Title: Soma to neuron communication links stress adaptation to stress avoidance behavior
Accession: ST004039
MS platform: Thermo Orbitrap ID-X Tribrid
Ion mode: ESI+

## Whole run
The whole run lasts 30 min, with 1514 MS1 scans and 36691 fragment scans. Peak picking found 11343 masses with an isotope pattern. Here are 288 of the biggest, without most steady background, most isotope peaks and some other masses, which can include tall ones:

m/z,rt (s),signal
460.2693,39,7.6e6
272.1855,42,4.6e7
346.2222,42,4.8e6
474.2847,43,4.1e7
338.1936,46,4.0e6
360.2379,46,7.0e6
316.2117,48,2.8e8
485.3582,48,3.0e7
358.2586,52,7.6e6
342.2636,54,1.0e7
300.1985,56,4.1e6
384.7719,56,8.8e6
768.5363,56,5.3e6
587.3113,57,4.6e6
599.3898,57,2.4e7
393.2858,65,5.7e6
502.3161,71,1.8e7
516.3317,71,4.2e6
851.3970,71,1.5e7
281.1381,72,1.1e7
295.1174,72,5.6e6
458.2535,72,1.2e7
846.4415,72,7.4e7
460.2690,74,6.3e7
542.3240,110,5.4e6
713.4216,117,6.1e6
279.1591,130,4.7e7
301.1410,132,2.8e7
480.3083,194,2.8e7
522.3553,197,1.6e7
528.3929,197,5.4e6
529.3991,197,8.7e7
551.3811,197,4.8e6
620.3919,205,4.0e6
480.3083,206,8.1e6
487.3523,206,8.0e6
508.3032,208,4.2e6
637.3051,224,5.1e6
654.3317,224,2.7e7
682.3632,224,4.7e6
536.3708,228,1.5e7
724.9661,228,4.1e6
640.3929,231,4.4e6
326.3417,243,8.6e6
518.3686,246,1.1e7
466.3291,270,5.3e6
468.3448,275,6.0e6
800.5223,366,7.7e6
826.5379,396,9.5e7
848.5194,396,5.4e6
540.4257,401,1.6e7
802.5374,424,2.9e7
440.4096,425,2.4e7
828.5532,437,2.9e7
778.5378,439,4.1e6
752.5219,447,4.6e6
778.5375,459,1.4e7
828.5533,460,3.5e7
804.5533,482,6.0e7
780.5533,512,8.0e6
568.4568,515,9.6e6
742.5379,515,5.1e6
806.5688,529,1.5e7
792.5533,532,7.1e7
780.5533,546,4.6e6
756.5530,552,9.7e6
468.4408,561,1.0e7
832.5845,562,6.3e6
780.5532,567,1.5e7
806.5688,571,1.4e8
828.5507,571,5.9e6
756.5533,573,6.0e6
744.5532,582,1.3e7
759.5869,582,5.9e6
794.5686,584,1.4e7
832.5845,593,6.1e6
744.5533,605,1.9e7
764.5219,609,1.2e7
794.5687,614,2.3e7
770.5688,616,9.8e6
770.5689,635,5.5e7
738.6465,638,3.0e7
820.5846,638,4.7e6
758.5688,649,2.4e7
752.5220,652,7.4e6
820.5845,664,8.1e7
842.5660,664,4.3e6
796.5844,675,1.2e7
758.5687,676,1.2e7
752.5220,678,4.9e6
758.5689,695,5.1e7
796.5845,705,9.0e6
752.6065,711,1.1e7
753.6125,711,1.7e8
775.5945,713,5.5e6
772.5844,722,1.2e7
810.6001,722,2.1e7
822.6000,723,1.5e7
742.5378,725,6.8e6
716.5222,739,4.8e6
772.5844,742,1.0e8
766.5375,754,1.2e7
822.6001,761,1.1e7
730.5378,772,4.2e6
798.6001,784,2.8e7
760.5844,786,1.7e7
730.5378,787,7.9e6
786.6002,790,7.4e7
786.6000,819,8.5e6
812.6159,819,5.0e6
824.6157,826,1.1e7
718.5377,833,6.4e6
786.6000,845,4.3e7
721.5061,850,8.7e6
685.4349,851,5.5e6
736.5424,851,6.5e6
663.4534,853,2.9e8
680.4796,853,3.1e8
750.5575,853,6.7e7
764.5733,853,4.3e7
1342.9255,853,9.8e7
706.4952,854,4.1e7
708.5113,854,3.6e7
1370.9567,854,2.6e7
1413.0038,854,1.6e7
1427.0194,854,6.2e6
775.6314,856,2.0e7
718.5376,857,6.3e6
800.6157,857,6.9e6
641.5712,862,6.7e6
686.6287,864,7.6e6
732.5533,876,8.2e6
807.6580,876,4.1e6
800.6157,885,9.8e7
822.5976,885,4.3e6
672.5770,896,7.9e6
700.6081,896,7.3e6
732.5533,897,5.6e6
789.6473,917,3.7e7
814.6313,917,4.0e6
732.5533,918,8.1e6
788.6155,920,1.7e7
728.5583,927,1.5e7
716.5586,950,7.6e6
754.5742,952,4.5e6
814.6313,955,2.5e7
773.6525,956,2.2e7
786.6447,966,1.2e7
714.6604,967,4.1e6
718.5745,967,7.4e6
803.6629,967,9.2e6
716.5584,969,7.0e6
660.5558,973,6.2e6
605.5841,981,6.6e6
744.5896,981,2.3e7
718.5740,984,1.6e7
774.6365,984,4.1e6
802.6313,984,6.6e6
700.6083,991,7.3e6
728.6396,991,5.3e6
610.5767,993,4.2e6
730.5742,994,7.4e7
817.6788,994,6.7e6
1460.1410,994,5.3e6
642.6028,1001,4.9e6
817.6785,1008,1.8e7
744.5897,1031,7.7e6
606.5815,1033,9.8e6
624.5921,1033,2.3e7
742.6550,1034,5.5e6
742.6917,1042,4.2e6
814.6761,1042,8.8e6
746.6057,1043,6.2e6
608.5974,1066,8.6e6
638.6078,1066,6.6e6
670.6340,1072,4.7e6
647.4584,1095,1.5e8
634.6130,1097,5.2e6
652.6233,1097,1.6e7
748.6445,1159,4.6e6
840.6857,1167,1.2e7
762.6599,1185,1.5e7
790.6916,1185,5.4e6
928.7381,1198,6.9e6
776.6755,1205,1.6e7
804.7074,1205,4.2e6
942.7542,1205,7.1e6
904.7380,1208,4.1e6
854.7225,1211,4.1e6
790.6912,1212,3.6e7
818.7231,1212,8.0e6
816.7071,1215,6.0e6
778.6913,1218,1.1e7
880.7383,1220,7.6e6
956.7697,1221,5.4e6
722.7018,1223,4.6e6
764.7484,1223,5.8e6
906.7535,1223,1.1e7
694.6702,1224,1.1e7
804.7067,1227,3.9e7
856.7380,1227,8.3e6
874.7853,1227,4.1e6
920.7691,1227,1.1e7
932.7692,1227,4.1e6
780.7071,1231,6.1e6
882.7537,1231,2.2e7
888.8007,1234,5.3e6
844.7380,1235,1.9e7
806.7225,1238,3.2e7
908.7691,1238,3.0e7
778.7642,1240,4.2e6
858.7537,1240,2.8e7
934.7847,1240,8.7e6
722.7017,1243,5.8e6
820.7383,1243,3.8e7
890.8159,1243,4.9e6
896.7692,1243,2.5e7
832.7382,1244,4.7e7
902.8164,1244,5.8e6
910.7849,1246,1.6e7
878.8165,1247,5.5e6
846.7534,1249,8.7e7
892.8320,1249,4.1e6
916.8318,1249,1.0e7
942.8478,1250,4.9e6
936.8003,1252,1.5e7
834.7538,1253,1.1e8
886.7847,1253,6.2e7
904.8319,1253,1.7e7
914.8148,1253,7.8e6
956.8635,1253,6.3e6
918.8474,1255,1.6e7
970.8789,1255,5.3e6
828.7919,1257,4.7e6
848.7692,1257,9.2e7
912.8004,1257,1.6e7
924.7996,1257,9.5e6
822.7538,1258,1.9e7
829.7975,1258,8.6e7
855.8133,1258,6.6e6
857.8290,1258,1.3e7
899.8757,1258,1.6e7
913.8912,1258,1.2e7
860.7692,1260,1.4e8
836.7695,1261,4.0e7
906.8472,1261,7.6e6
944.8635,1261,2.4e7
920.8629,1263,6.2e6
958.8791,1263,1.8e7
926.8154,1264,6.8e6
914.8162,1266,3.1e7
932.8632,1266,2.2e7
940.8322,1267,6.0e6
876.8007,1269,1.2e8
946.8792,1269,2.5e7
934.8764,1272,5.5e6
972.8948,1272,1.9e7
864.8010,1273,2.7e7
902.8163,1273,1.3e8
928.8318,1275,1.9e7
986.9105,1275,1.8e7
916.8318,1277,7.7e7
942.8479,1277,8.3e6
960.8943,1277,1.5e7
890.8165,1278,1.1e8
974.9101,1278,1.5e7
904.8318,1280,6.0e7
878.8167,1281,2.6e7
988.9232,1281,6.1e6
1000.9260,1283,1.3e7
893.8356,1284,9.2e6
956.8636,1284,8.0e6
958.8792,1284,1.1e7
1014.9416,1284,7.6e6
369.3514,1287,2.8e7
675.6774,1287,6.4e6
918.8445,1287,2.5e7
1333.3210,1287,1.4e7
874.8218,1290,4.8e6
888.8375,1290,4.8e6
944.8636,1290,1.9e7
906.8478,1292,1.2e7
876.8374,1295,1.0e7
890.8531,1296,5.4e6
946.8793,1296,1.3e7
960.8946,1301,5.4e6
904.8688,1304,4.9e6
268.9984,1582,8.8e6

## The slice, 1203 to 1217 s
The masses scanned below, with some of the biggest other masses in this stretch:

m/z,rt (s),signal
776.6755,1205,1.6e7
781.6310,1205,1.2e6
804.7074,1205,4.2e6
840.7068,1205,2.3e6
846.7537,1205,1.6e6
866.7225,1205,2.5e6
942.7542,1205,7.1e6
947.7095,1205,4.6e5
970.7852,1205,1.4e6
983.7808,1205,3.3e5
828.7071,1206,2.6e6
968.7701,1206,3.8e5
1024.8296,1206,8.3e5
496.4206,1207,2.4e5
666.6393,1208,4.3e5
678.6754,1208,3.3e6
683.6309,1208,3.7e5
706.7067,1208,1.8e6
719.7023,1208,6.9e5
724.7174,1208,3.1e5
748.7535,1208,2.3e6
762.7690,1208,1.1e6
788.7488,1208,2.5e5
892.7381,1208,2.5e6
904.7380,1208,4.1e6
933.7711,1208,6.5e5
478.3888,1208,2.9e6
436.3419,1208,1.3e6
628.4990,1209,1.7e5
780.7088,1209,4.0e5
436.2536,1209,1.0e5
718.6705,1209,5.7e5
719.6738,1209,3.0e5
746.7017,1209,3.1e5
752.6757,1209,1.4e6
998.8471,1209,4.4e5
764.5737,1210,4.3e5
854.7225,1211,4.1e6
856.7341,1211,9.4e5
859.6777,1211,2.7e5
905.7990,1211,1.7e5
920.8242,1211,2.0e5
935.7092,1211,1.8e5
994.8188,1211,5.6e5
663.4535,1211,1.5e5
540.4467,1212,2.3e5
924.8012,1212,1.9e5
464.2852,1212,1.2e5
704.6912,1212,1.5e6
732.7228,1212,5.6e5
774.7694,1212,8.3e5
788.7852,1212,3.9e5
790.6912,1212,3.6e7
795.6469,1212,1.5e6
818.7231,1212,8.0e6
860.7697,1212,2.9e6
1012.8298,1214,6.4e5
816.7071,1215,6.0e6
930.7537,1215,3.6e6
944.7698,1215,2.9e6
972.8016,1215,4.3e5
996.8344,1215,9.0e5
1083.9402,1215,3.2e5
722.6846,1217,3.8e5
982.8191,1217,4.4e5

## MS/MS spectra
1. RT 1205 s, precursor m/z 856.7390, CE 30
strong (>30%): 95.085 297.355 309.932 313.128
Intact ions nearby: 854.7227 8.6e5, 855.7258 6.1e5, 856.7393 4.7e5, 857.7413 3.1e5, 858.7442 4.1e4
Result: Tentative composition C54H98NO6+.

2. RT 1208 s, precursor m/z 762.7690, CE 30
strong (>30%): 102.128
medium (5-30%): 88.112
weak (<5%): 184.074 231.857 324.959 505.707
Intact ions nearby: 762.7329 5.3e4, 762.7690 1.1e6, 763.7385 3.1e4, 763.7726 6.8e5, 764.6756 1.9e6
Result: Tentative composition C50H100NO3+.
Peak formulas, by exact mass:
- 102.128: C6H16N+
- 88.112: C5H14N+

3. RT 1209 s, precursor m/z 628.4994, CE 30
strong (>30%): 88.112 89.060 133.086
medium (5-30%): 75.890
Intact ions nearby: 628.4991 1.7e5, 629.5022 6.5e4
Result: Tentative composition C32H70NO10+.
Peak formulas, by exact mass:
- 133.086: C6H13O3+
- 89.060: C4H9O2+

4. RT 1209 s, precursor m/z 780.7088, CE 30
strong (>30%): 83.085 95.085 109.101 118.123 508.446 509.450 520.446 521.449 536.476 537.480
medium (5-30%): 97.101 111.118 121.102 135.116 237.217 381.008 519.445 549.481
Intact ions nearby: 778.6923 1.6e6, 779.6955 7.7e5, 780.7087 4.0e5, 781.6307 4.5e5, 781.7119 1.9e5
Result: Tentative composition C48H94NO6+.

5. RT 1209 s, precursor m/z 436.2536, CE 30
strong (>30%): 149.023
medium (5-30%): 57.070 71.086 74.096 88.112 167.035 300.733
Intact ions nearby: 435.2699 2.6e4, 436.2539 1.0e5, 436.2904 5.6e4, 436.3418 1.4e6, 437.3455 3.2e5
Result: Fragments with one fitting formula: 88.112 C5H14N+, 74.096 C4H12N+, 71.086 C5H11+, 57.070 C4H9+. The spectrum may be mixed.

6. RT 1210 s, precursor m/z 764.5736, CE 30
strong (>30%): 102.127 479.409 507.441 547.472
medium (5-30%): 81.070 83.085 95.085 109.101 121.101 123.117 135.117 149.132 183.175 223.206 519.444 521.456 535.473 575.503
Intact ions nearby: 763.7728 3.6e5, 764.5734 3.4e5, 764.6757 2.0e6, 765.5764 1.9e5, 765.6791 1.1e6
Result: Fragments with one fitting formula: 149.132 C11H17+, 135.117 C10H15+, 123.117 C9H15+, 121.101 C9H13+, 109.101 C8H13+, 102.127 C6H16N+, 95.085 C7H11+, 83.085 C6H11+, 81.070 C6H9+. The spectrum may be mixed.

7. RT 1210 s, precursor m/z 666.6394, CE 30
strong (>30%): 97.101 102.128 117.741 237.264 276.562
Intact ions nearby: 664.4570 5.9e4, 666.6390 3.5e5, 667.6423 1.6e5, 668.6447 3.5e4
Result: Composition C42H84NO4+; not identified further. Some main peaks are unassigned, so the spectrum may be mixed.

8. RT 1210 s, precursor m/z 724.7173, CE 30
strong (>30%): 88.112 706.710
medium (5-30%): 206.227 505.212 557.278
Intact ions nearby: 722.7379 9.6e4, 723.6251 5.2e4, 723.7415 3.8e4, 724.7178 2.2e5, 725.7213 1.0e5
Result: Tentative composition C46H94NO4+.

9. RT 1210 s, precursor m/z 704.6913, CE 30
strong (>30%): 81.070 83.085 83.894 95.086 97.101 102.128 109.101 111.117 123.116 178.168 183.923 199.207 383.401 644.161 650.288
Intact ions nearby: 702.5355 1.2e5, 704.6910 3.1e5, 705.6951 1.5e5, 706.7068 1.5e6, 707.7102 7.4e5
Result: Likely the lipid Cer 46:2;O2 (C46H89NO3, [M+H]+). A better scan would help confirm this.
Peak formulas, by exact mass:
- 123.116: C9H15+
- 111.117: C8H15+
- 109.101: C8H13+
- 102.128: C6H16N+
- 97.101: C7H13+
- 95.086: C7H11+
- 83.085: C6H11+
- 81.070: C6H9+

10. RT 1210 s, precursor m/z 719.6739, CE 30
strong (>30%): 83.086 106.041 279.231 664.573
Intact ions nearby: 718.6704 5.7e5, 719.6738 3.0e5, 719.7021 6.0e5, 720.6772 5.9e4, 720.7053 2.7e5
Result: Tentative composition C46H88NO4+. The spectrum may be mixed.

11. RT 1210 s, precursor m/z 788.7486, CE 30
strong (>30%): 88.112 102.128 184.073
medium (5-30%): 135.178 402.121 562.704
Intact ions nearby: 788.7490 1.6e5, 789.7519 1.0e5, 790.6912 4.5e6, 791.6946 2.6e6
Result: Fragments with one fitting formula: 102.128 C6H16N+, 88.112 C5H14N+.

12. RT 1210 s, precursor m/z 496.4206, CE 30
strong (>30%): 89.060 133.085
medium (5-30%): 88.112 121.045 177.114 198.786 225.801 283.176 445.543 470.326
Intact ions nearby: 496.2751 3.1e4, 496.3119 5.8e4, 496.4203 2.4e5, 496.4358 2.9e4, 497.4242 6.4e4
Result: Tentative composition C26H58NO7+.
Peak formulas, by exact mass:
- 283.176: C12H27O7+

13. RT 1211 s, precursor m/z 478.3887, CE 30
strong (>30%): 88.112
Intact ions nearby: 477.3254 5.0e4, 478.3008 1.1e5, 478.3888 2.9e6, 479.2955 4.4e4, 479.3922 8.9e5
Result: Composition C29H52NO4+; not identified further. Likely class: Steroids and steroid derivatives. A better scan would help confirm this.
Peak formulas, by exact mass:
- 88.112: C5H14N+

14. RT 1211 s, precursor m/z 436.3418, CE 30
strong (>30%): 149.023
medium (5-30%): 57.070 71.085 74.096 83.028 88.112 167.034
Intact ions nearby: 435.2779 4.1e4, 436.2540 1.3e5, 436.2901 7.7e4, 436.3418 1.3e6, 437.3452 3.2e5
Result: C26H46NO4+; most likely C26H42O4 as [M+NH4]+. No structure assigned.
Peak formulas, by exact mass:
- 167.034: C8H7O4+
- 149.023: C8H5O3+
- 71.085: C5H11+
- 57.070: C4H9+
Chance of each structure for C26H42O4 [M+NH4]+:
- Dinonyl phthalate, CCCCCCCCCOC(=O)c1ccccc1C(=O)OCCCCCCCCC (0.11)
- Octyl decyl phthalate, CCCCCCCCCCOC(=O)c1ccccc1C(=O)OCCCCCCCC (0.05)
- 1-O-heptyl 2-O-undecyl benzene-1,2-dicarboxylate, CCCCCCCCCCCOC(=O)c1ccccc1C(=O)OCCCCCCC (0.04)
- bis(2-ethylheptyl) benzene-1,2-dicarboxylate, CCCCCC(CC)COC(=O)c1ccccc1C(=O)OCC(CC)CCCCC (0.03)
- something else (0.77)

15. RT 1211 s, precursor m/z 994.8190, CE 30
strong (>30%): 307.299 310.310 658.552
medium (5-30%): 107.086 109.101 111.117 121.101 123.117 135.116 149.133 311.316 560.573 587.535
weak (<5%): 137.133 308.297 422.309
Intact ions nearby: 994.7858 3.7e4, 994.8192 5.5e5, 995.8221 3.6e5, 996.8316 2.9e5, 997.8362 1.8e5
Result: C59H113NO8P+; most likely C59H112NO8P as [M+H]+. No structure assigned.
Peak formulas, by exact mass:
- 658.552: C38H77NO5P+
- 310.310: C20H40NO+
- 307.299: C21H39O+
- 149.133: C11H17+
- 137.133: C10H17+
- 135.116: C10H15+
- 123.117: C9H15+
- 121.101: C9H13+
- 111.117: C8H15+
- 109.101: C8H13+
- 107.086: C8H11+

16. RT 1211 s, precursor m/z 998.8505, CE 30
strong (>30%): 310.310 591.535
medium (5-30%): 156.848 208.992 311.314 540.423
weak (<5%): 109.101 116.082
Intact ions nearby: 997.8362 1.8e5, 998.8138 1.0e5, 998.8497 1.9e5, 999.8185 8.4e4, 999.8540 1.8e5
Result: Tentative composition C59H117NO8P+.
Peak formulas, by exact mass:
- 591.535: C38H71O4+
- 310.310: C20H40NO+
- 109.101: C8H13+
Chance of each structure for C59H116NO8P [M+H]+:
- CCCCCCC=CCCCCCCCCCC(=O)OC(COCCCCCCCCCCCCCCCCCC)COP(=O)(O)OCCNC(=O)CCCCCCCCCCCCCCCCC (0.10)
- something else (0.90)

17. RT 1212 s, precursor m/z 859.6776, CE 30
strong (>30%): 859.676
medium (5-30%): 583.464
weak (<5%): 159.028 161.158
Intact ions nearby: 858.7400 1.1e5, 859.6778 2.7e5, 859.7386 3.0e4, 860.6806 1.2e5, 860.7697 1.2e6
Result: Tentative composition C54H92NaO6+. A better scan would help confirm this.

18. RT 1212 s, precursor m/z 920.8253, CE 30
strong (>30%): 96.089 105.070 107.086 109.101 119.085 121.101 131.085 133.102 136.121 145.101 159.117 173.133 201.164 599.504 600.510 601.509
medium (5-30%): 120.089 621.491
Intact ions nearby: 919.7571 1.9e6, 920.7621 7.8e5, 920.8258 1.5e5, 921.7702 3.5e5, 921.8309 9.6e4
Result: Fragments with one fitting formula: 159.117 C12H15+, 145.101 C11H13+, 131.085 C10H11+, 121.101 C9H13+, 119.085 C9H11+, 109.101 C8H13+, 107.086 C8H11+. The spectrum may be mixed.

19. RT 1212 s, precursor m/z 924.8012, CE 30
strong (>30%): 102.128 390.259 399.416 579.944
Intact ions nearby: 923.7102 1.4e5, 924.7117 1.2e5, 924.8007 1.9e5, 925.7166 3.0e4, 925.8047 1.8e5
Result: Tentative composition C59H106NO6+.

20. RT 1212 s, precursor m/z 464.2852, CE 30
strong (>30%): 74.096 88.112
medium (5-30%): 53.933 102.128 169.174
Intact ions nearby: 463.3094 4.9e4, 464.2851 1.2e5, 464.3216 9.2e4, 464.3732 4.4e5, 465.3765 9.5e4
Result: Fragments with one fitting formula: 102.128 C6H16N+, 88.112 C5H14N+, 74.096 C4H12N+. Ranked ion formulas (unconfirmed): C22H42NO9+, score 0.85. The spectrum may be mixed.

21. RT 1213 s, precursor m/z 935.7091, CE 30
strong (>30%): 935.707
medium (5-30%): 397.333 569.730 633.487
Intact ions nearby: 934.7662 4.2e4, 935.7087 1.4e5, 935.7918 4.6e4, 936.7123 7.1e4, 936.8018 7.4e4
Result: Tentative composition C60H96NaO6+.
Peak formulas, by exact mass:
- 935.707: C60H96NaO6+ precursor
- 633.487: C42H65O4+

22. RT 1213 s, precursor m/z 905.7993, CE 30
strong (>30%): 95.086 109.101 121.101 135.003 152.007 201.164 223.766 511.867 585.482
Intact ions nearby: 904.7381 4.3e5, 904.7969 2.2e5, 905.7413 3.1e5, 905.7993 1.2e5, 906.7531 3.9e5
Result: Composition C56H106NO7+; not identified further. The selected precursor is its M+1 isotope peak. The spectrum may be mixed.

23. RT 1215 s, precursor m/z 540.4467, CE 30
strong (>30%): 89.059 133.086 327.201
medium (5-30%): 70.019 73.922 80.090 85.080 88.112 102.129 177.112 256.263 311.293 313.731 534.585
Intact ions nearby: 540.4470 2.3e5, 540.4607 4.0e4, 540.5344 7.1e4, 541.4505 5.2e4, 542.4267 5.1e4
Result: Tentative composition C28H62NO8+.
Peak formulas, by exact mass:
- 327.201: C14H31O8+
- 256.263: C16H34NO+

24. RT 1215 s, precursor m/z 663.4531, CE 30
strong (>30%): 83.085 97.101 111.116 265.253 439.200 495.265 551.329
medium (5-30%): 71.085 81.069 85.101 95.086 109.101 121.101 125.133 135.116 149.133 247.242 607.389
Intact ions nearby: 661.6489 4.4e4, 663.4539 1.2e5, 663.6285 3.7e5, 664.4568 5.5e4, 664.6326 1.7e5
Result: [M+H]+ of C42H63O4P, probably Tris(2,4-di-tert-butylphenyl)phosphate, CC(C)(C)c1ccc(OP(=O)(Oc2ccc(C(C)(C)C)cc2C(C)(C)C)Oc2ccc(C(C)(C)C)cc2C(C)(C)C)c(C(C)(C)C)c1. A better scan would help confirm this. The spectrum may be mixed.
Peak formulas, by exact mass:
- 607.389: C38H56O4P+ loss of C4H8
- 551.329: C34H48O4P+
- 495.265: C30H40O4P+
- 265.253: C18H33O+
- 247.242: C18H31+
- 149.133: C11H17+
- 135.116: C10H15+
- 125.133: C9H17+
- 121.101: C9H13+
- 111.116: C8H15+
- 109.101: C8H13+
- 97.101: C7H13+
- 95.086: C7H11+
- 85.101: C6H13+
- 83.085: C6H11+
- 81.069: C6H9+
- 71.085: C5H11+
Chance of each structure for C42H63O4P [M+H]+:
- Tris(2,4-di-tert-butylphenyl)phosphate, CC(C)(C)c1ccc(OP(=O)(Oc2ccc(C(C)(C)C)cc2C(C)(C)C)Oc2ccc(C(C)(C)C)cc2C(C)(C)C)c(C(C)(C)C)c1 (0.74)
- tris(3,5-ditert-butylphenyl) phosphate, CC(C)(C)c1cc(OP(=O)(Oc2cc(C(C)(C)C)cc(C(C)(C)C)c2)Oc2cc(C(C)(C)C)cc(C(C)(C)C)c2)cc(C(C)(C)C)c1 (0.04)
- something else (0.22)

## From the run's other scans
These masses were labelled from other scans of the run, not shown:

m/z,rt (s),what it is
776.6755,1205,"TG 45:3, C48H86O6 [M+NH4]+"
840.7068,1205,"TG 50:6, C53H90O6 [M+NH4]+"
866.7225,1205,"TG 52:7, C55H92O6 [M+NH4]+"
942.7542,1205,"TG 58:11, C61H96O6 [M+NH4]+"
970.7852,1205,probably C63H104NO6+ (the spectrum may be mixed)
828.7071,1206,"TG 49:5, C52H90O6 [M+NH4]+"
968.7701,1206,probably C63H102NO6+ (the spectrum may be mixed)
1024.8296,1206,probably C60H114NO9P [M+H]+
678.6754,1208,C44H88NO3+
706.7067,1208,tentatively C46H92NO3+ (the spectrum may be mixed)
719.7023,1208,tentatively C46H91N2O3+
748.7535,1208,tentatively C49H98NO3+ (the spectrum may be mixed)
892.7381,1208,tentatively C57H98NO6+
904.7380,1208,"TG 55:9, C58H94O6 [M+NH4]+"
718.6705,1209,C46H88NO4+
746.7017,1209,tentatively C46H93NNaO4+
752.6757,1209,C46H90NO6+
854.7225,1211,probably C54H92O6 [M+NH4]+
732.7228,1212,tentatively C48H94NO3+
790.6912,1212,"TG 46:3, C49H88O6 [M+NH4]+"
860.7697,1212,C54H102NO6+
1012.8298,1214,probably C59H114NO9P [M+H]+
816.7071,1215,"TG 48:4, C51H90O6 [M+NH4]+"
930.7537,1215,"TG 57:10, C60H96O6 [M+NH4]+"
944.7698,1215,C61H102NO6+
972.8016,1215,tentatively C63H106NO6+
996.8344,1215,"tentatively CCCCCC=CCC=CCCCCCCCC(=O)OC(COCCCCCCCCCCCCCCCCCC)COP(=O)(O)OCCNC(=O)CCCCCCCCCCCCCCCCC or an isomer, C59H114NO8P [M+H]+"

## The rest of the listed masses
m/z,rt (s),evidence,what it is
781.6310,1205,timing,probably [M+Na]+ of the molecule that gives 776.6755 (TG 45:3)
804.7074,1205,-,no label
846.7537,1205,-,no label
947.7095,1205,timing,probably [M+Na]+ of the molecule that gives 942.7542 (TG 58:11)
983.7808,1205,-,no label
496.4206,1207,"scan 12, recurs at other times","tentatively C26H58NO7+ (perhaps background, or a peak's tail)"
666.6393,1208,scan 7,probably C42H84NO4+ (the spectrum may be mixed)
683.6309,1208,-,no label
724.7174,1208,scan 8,tentatively C46H94NO4+
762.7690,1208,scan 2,tentatively C50H100NO3+
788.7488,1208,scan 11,no label
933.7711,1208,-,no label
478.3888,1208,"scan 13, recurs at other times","probably C29H52NO4+ (perhaps background, or a peak's tail)"
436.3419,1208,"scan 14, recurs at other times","probably C26H42O4 [M+NH4]+ (perhaps background, or a peak's tail)"
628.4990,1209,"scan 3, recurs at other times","tentatively C32H70NO10+ (perhaps background, or a peak's tail)"
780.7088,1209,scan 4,tentatively C48H94NO6+
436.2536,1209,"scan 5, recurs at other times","no label (perhaps background, or a peak's tail)"
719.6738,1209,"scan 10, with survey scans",probably an isotope peak of 718.6705
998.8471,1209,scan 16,tentatively C59H117NO8P+
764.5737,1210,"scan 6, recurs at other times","no label (perhaps background, or a peak's tail)"
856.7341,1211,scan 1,tentatively C54H98NO6+
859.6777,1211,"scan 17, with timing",probably [M+Na]+ of the molecule that gives 854.7225 (C54H92O6)
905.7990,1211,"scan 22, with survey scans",probably an isotope peak of 904.7957
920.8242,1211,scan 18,no label
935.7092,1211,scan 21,tentatively C60H96NaO6+
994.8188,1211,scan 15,probably C59H112NO8P [M+H]+
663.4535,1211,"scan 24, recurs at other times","likely Tris(2,4-di-tert-butylphenyl)phosphate, C42H63O4P [M+H]+ (the spectrum may be mixed), usually a lab contaminant (perhaps background, or a peak's tail)"
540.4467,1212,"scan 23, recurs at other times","tentatively C28H62NO8+ (perhaps background, or a peak's tail)"
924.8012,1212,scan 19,tentatively C59H106NO6+
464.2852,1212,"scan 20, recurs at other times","no label (perhaps background, or a peak's tail)"
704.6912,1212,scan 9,"likely Cer 46:2;O2, C46H89NO3 [M+H]+"
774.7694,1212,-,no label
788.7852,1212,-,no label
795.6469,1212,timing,probably [M+Na]+ of the molecule that gives 790.6912 (TG 46:3)
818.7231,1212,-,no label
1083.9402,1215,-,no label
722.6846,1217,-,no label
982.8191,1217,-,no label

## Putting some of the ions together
- At 1205 s, 2 masses probably come from one molecule, TG 45:3 (C48H86O6): 776.6755 [M+NH4]+ and 781.6310 [M+Na]+.
- At 1205 s, 2 masses probably come from one molecule, TG 58:11 (C61H96O6): 942.7542 [M+NH4]+ and 947.7095 [M+Na]+.
- At 1211 s, 2 masses probably come from one molecule, C54H92O6: 854.7225 [M+NH4]+ and 859.6777 [M+Na]+.
- At 1212 s, 2 masses probably come from one molecule, TG 46:3 (C49H88O6): 790.6912 [M+NH4]+ and 795.6469 [M+Na]+.